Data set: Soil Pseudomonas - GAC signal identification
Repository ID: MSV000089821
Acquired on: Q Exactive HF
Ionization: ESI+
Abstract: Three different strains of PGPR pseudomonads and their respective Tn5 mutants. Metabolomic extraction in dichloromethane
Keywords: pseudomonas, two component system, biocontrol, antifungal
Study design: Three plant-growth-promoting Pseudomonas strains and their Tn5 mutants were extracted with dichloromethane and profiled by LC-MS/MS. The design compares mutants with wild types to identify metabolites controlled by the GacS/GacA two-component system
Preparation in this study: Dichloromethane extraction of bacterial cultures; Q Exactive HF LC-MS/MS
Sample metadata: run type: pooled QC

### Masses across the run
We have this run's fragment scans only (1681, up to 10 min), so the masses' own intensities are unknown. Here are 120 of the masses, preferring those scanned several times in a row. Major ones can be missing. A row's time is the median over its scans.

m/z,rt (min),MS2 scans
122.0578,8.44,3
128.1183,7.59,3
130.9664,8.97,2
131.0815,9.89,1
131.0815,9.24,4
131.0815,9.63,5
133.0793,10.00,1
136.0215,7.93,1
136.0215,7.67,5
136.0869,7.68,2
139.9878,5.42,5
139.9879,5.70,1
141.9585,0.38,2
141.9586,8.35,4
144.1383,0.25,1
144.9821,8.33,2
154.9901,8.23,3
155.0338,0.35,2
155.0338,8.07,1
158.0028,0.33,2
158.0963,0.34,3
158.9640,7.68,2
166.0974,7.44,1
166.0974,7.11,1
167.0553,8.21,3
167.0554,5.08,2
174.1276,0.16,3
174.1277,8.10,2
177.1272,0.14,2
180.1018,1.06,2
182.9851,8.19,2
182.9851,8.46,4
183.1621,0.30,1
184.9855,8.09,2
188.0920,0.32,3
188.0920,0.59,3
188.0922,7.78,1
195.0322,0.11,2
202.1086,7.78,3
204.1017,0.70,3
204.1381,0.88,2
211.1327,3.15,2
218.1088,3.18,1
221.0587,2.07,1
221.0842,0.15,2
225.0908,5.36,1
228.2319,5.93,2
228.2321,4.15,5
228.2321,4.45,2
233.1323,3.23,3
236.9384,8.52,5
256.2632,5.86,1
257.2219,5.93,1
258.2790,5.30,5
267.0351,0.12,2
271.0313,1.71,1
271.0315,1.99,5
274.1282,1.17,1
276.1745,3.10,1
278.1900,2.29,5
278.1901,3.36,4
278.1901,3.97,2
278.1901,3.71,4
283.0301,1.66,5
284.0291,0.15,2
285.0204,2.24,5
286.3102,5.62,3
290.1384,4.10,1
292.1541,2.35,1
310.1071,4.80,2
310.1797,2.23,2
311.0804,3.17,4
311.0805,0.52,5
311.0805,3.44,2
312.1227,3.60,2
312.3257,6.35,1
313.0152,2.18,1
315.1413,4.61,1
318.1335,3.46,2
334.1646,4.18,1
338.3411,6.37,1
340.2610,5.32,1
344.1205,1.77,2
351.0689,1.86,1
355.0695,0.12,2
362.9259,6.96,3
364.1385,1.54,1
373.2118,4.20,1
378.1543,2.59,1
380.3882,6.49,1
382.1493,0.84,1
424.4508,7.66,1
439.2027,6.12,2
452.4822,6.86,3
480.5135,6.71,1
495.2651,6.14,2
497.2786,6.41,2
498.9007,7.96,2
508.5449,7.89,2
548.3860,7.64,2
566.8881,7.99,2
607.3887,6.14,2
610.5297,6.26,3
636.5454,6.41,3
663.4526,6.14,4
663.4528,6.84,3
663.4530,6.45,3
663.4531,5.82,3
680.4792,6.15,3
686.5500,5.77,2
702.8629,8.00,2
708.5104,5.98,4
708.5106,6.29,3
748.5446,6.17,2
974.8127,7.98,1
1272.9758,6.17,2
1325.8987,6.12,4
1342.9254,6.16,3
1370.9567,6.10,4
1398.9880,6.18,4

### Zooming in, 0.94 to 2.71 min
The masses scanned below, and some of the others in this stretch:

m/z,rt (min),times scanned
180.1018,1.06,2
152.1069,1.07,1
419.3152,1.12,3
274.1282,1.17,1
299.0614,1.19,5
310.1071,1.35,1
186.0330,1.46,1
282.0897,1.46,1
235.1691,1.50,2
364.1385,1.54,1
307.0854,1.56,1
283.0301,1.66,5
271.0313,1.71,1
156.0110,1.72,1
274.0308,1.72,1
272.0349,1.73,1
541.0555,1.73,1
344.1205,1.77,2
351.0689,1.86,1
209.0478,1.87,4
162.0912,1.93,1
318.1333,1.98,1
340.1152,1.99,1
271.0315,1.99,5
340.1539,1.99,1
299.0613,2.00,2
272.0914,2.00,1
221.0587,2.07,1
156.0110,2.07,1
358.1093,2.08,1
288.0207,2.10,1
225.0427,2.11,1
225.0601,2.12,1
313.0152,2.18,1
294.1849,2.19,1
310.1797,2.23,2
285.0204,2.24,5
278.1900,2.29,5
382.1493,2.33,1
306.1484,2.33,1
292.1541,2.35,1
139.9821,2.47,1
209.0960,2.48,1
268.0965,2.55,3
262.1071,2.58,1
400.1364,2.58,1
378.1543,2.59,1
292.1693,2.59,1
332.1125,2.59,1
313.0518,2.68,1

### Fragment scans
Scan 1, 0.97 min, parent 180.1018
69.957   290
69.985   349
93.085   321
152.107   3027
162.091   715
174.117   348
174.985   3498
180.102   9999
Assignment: Composition C10H14NO2+; not identified further.
Peaks: 152.107 C9H14NO+ (CO lost) | 162.091 C10H12NO+ (H2O lost) | 180.102 precursor

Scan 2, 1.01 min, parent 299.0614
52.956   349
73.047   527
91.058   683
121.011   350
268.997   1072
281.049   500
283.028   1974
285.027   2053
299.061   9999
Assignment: Reads as metal adduct ion.

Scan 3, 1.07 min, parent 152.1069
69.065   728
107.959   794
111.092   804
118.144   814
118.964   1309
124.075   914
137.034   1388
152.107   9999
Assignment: Ion formula probably C9H14NO+.

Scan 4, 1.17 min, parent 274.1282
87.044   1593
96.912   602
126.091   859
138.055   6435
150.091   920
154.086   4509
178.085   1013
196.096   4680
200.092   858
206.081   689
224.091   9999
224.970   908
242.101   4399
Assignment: Ion C12H20NO6+, likely [M+H]+ of C12H19NO6; structure open. Class: Carboxylic acids and derivatives.
Peaks: 87.044 C4H7O2+ (C8H13NO4 lost) | 126.091 C7H12NO+ (C5H8O5 lost) | 138.055 C7H8NO2+ (C5H12O4 lost) | 150.091 C9H12NO+ (C3H8O5 lost) | 154.086 C8H12NO2+ (C4H8O4 lost) | 196.096 C10H14NO3+ (C2H6O3 lost) | 200.092 C9H14NO4+ (C3H6O2 lost) | 206.081 C11H12NO3+ | 224.091 C11H14NO4+

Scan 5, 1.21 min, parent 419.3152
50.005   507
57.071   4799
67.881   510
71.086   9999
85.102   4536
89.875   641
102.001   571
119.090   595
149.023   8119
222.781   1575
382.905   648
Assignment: Ion C26H43O4+, likely [M+H]+ of C26H42O4; structure open. Class: Benzene and substituted derivatives.
Peaks: 57.071 C4H9+ | 71.086 C5H11+ | 85.102 C6H13+ | 149.023 C8H5O3+

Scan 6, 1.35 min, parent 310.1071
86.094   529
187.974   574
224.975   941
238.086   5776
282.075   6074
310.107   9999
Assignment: Ion C18H16NO4+, likely [M+H]+ of C18H15NO4; structure open.

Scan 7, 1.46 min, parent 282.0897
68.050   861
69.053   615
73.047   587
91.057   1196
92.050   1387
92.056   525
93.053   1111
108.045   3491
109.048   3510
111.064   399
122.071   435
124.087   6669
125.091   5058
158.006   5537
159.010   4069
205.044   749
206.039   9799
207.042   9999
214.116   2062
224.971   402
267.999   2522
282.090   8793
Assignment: Low-mass fragments fit 124.087 C6H10N3+, 108.045 C6H6NO+, 92.050 C6H6N+, 68.050 C4H6N+.

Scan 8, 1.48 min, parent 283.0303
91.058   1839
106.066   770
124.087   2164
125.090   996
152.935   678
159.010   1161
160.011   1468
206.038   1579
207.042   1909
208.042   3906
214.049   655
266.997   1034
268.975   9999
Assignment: Reads as inorganic or metal-containing ion. A better scan would help confirm this.

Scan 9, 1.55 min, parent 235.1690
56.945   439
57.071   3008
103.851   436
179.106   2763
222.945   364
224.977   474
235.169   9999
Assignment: Tentatively 3,5-Ditert-butyl-4-hydroxybenzaldehyde, CC(C)(C)c1cc(C=O)cc(C(C)(C)C)c1O (C15H22O2, [M+H]+).
Peaks: 57.071 C4H9+ (C11H14O2 lost) | 179.106 C11H15O2+ (C4H8 lost) | 235.169 precursor
Candidates for C15H22O2 [M+H]+, with the chance of each: 3,5-Ditert-butyl-4-hydroxybenzaldehyde, CC(C)(C)c1cc(C=O)cc(C(C)(C)C)c1O: 0.52 | 3,5-Di-tert-butylsalicylaldehyde, CC(C)(C)c1cc(C=O)c(O)c(C(C)(C)C)c1: 0.04 | none of these: 0.44

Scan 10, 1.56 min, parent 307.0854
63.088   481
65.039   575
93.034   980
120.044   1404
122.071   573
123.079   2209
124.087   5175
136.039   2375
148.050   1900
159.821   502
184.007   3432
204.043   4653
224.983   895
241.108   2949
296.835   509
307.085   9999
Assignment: Likely Cc1cc(C)nc(NS(=O)(=O)c2ccc(NC=O)cc2)n1 (C13H14N4O3S, [M+H]+). Class: Benzene and substituted derivatives.
Peaks: 65.039 C5H5+ | 93.034 C6H5O+ | 120.044 C7H6NO+ from *c1ccc(NC=O)cc1 | 122.071 C6H8N3+ from *Nc1nc(C)cc(C)n1 | 123.079 C6H9N3+• | 124.087 C6H10N3+ from *Nc1nc(C)cc(C)n1 | 136.039 C7H6NO2+ (C6H9N3OS lost) | 148.050 C7H6N3O+ (C6H9NO2S lost) | 184.007 C7H6NO3S+ from *S(=O)(=O)c1ccc(NC=O)cc1 | 204.043 C6H10N3O3S+ (C7H5N lost) | 241.108 C13H13N4O+ (H2O2S lost) | 307.085 precursor
Candidates for C13H14N4O3S [M+H]+, with the chance of each: Cc1cc(C)nc(NS(=O)(=O)c2ccc(NC=O)cc2)n1: 0.72 | none of these: 0.28

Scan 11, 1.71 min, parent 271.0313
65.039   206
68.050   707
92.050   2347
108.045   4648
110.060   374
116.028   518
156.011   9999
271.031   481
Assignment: [M+H]+ of sulfamethizole (C9H10N4O2S2); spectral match. c1cc(N)ccc1S(=O)(=O)Nc1nnc(C)s1. Compound class: Benzenoids / Benzene and substituted derivatives.
Peaks: 65.039 C5H5+ | 68.050 C4H6N+ | 92.050 C6H6N+ from *c1ccc(N)cc1 | 108.045 C6H6NO+ (C3H5N3OS2 lost) | 110.060 C6H8NO+ (C3H3N3OS2 lost) | 116.028 C3H6N3S+ (C6H5NO2S lost) | 156.011 C6H6NO2S+ from *S(=O)(=O)c1ccc(N)cc1 | 271.031 precursor

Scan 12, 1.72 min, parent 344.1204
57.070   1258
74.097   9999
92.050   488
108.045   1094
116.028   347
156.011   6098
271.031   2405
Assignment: Low-mass fragments fit 108.045 C6H6NO+, 74.097 C4H12N+.

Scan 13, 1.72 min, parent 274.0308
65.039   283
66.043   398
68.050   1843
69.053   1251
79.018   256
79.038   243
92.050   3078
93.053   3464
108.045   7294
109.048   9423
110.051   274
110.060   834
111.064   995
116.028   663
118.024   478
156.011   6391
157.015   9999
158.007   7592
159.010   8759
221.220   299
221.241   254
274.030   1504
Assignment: Low-mass fragments fit 108.045 C6H6NO+, 92.050 C6H6N+.

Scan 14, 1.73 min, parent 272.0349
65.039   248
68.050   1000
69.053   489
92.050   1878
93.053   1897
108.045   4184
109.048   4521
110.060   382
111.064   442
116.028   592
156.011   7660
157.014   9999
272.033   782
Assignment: Likely sulfamethizole, Cc1nnc(NS(=O)(=O)c2ccc(N)cc2)s1 (C9H10N4O2S2, [M+H]+). Class: Benzene and substituted derivatives. The selected precursor is its M+1 isotope peak.

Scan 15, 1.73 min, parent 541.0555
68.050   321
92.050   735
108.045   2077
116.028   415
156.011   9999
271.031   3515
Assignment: Comes out with scan 11, and together they fit one molecule, C9H10N4O2S2, as [M+H]+ there and [2M+H]+ here. Without that clue: Low-mass fragments fit 108.045 C6H6NO+, 92.050 C6H6N+.

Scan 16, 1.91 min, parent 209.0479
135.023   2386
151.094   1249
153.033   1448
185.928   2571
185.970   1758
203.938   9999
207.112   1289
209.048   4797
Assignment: Reads as inorganic or metal-containing ion. A better scan would help confirm this.

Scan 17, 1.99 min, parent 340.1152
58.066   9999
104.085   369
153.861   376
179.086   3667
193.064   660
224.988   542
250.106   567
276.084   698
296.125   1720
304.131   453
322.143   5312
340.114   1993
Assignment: Ion C17H19NNaO5+, likely [M+Na]+ of C17H19NO5; structure open. This ion alone may not settle the call.
Peaks: 58.066 C3H8N+ | 179.086 C14H11+ (C3H8NNaO5 lost) | 193.064 C14H9O+ | 276.084 C12H15NNaO5+ (C5H4 lost) | 340.114 precursor

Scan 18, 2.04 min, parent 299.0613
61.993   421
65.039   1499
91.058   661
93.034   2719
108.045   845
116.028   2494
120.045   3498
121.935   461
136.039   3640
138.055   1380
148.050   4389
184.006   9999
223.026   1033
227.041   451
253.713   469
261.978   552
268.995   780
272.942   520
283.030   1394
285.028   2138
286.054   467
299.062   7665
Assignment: Low-mass fragments fit 148.050 C7H6N3O+, 93.034 C6H5O+.

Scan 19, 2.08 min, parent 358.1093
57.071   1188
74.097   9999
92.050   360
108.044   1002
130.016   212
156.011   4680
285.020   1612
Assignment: Low-mass fragments fit 108.044 C6H6NO+, 74.097 C4H12N+.

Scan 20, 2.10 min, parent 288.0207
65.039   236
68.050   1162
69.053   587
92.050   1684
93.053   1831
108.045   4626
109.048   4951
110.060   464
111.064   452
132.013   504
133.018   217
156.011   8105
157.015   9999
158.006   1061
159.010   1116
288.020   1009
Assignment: Composition C10H11ClN3O3S+; not identified further.
Peaks: 68.050 C4H6N+ | 92.050 C6H6N+ (C4H5ClN2O3S lost) | 108.045 C6H6NO+ (C4H5ClN2O2S lost) | 110.060 C6H8NO+ (C4H3ClN2O2S lost) | 156.011 C6H6NO2S+ (C4H5ClN2O lost) | 159.010 C4H5N3O2S+• | 288.020 precursor

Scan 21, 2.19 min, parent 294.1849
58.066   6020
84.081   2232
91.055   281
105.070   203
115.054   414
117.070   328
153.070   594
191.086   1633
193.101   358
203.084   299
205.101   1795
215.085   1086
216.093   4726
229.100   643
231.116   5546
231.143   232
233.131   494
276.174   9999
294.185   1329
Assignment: Likely E-10-Hydroxyamitriptyline, CN(C)CCC=C1c2ccccc2CC(O)c2ccccc21 (C20H23NO, [M+H]+). Class: Dibenzocycloheptenes.
Peaks: 58.066 C3H8N+ dimethyliminium | 84.081 C5H10N+ | 115.054 C9H7+ (C11H17NO lost) | 153.070 C12H9+ (C8H15NO lost) | 191.086 C15H11+ (C5H13NO lost) | 205.101 C16H13+ (C4H11NO lost) | 216.093 C17H12+• | 231.116 C18H15+ | 276.174 C20H22N+ (H2O lost) | 294.185 precursor
Candidates for C20H23NO [M+H]+, with the chance of each: E-10-Hydroxyamitriptyline, CN(C)CCC=C1c2ccccc2CC(O)c2ccccc21: 0.72 | CN(C)CCCC1(O)c2ccccc2C=Cc2ccccc21: 0.05 | none of these: 0.23

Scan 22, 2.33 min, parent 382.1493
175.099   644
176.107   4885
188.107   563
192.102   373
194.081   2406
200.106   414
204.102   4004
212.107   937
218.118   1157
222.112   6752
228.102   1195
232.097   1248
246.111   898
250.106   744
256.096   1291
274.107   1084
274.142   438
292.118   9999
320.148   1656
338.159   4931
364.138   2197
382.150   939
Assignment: Ion C18H24NO8+, likely [M+H]+ of C18H23NO8; structure open.
Peaks: 176.107 C11H14NO+ | 188.107 C12H14NO+ (C6H10O7 lost) | 194.081 C10H12NO3+ (C8H12O5 lost) | 204.102 C12H14NO2+ (C6H10O6 lost) | 212.107 C14H14NO+ (C4H10O7 lost) | 218.118 C13H16NO2+ (C5H8O6 lost) | 222.112 C12H16NO3+ (C6H8O5 lost) | 228.102 C14H14NO2+ (C4H10O6 lost) | 232.097 C13H14NO3+ (C5H10O5 lost) | 274.107 C15H16NO4+ (C3H8O4 lost) | 292.118 C15H18NO5+ (C3H6O3 lost) | 382.150 precursor

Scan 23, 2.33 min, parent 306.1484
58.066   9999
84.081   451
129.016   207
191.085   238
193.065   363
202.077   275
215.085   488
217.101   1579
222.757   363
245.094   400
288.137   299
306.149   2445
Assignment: Ion formula probably C20H20NO2+.
Peaks: 58.066 C3H8N+ | 84.081 C5H10N+ | 217.101 C17H13+ (C3H7NO2 lost) | 306.149 precursor

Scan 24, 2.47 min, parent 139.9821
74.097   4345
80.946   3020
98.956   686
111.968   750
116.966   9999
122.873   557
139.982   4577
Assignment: Reads as inorganic or metal-containing ion.

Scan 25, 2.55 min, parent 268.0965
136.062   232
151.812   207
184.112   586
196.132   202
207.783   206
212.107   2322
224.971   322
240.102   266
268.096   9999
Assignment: Composition C16H14NO3+; not identified further. Class: Coumarins and derivatives.
Peaks: 184.112 C13H14N+ (C3O3 lost) | 212.107 C14H14NO+ (C2O2 lost) | 240.102 C15H14NO2+ (CO lost) | 268.096 precursor

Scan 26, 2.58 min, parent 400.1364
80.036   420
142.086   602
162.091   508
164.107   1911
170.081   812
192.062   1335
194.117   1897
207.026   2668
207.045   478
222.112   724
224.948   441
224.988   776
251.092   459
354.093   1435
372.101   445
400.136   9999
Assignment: Ion formula probably C19H23NNaO7+. This ion alone may not settle the call.
Peaks: 142.086 C7H12NO2+ | 162.091 C10H12NO+ | 164.107 C10H14NO+ | 170.081 C8H12NO3+ | 194.117 C11H16NO2+ | 207.026 C8H8NaO5+ (C11H15NO2 lost) | 222.112 C12H16NO3+ (C7H7NaO4 lost) | 224.988 C6H4NNaO7+• | 251.092 C13H15O5+ (C6H8NNaO2 lost) | 400.136 precursor

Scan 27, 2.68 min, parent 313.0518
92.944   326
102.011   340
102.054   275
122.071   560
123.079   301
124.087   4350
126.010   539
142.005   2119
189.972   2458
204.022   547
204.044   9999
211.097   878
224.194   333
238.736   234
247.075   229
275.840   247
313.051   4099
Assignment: Composition C12H14ClN4O2S+; not identified further.

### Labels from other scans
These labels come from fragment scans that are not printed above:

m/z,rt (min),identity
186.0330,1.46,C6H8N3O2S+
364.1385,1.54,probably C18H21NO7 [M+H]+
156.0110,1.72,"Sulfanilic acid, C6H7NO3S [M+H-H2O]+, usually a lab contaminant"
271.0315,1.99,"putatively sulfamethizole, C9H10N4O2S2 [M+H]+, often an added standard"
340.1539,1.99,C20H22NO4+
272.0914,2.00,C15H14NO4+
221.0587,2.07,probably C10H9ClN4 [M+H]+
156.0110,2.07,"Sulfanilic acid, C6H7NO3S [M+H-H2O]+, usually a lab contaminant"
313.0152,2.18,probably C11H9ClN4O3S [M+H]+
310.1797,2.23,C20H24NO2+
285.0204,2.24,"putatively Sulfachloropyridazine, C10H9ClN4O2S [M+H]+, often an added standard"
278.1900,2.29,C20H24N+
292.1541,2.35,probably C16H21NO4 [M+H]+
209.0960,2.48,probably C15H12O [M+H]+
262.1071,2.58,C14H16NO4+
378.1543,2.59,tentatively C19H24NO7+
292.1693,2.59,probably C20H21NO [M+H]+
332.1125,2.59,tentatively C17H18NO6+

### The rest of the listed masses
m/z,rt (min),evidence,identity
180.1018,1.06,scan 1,C10H14NO2+
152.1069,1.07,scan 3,tentatively C9H14NO+
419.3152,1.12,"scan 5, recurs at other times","probably C26H42O4 [M+H]+ (perhaps background, or a peak's tail)"
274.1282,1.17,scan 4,probably C12H19NO6 [M+H]+
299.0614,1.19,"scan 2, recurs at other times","probably a metal adduct ion (perhaps background, or a peak's tail)"
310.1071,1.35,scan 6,probably C18H15NO4 [M+H]+
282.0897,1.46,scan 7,unlabelled
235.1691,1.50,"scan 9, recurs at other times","tentatively 3,5-Ditert-butyl-4-hydroxybenzaldehyde, C15H22O2 [M+H]+, usually a lab contaminant (perhaps background, or a peak's tail)"
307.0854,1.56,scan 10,"likely Cc1cc(C)nc(NS(=O)(=O)c2ccc(NC=O)cc2)n1, C13H14N4O3S [M+H]+"
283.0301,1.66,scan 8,probably an inorganic or metal-containing ion
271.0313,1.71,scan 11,"putatively sulfamethizole, C9H10N4O2S2 [M+H]+, often an added standard"
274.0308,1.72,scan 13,unlabelled
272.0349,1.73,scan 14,perhaps an isotope peak of C9H11N4O2S2+
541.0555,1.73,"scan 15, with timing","probably [2M+H]+ of the molecule that gives 271.0313 (putatively sulfamethizole), often an added standard"
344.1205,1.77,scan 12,unlabelled
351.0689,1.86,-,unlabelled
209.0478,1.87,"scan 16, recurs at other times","probably an inorganic or metal-containing ion (perhaps background, or a peak's tail)"
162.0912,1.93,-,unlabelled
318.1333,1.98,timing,probably [M+H]+ of the molecule that gives 340.1152 (C17H19NO5)
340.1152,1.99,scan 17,probably C17H19NO5 [M+Na]+
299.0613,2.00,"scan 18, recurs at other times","unlabelled (perhaps background, or a peak's tail)"
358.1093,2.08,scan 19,unlabelled
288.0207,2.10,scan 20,C10H11ClN3O3S+
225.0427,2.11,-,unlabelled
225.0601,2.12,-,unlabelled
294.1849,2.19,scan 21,"likely E-10-Hydroxyamitriptyline, C20H23NO [M+H]+"
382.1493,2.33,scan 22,probably C18H23NO8 [M+H]+
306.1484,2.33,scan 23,tentatively C20H20NO2+
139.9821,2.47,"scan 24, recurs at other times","probably an inorganic or metal-containing ion (perhaps background, or a peak's tail)"
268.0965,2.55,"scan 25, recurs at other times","C16H14NO3+ (perhaps background, or a peak's tail)"
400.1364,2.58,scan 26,tentatively C19H23NNaO7+
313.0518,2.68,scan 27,probably C12H14ClN4O2S+

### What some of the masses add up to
- At 1.71 min, 2 masses probably come from one molecule, putatively sulfamethizole (C9H10N4O2S2), often an added standard: 271.0313 [M+H]+ and 541.0555 [2M+H]+.
- At 1.99 min, 2 masses probably come from one molecule, C17H19NO5: 340.1152 [M+Na]+ and 318.1333 [M+H]+.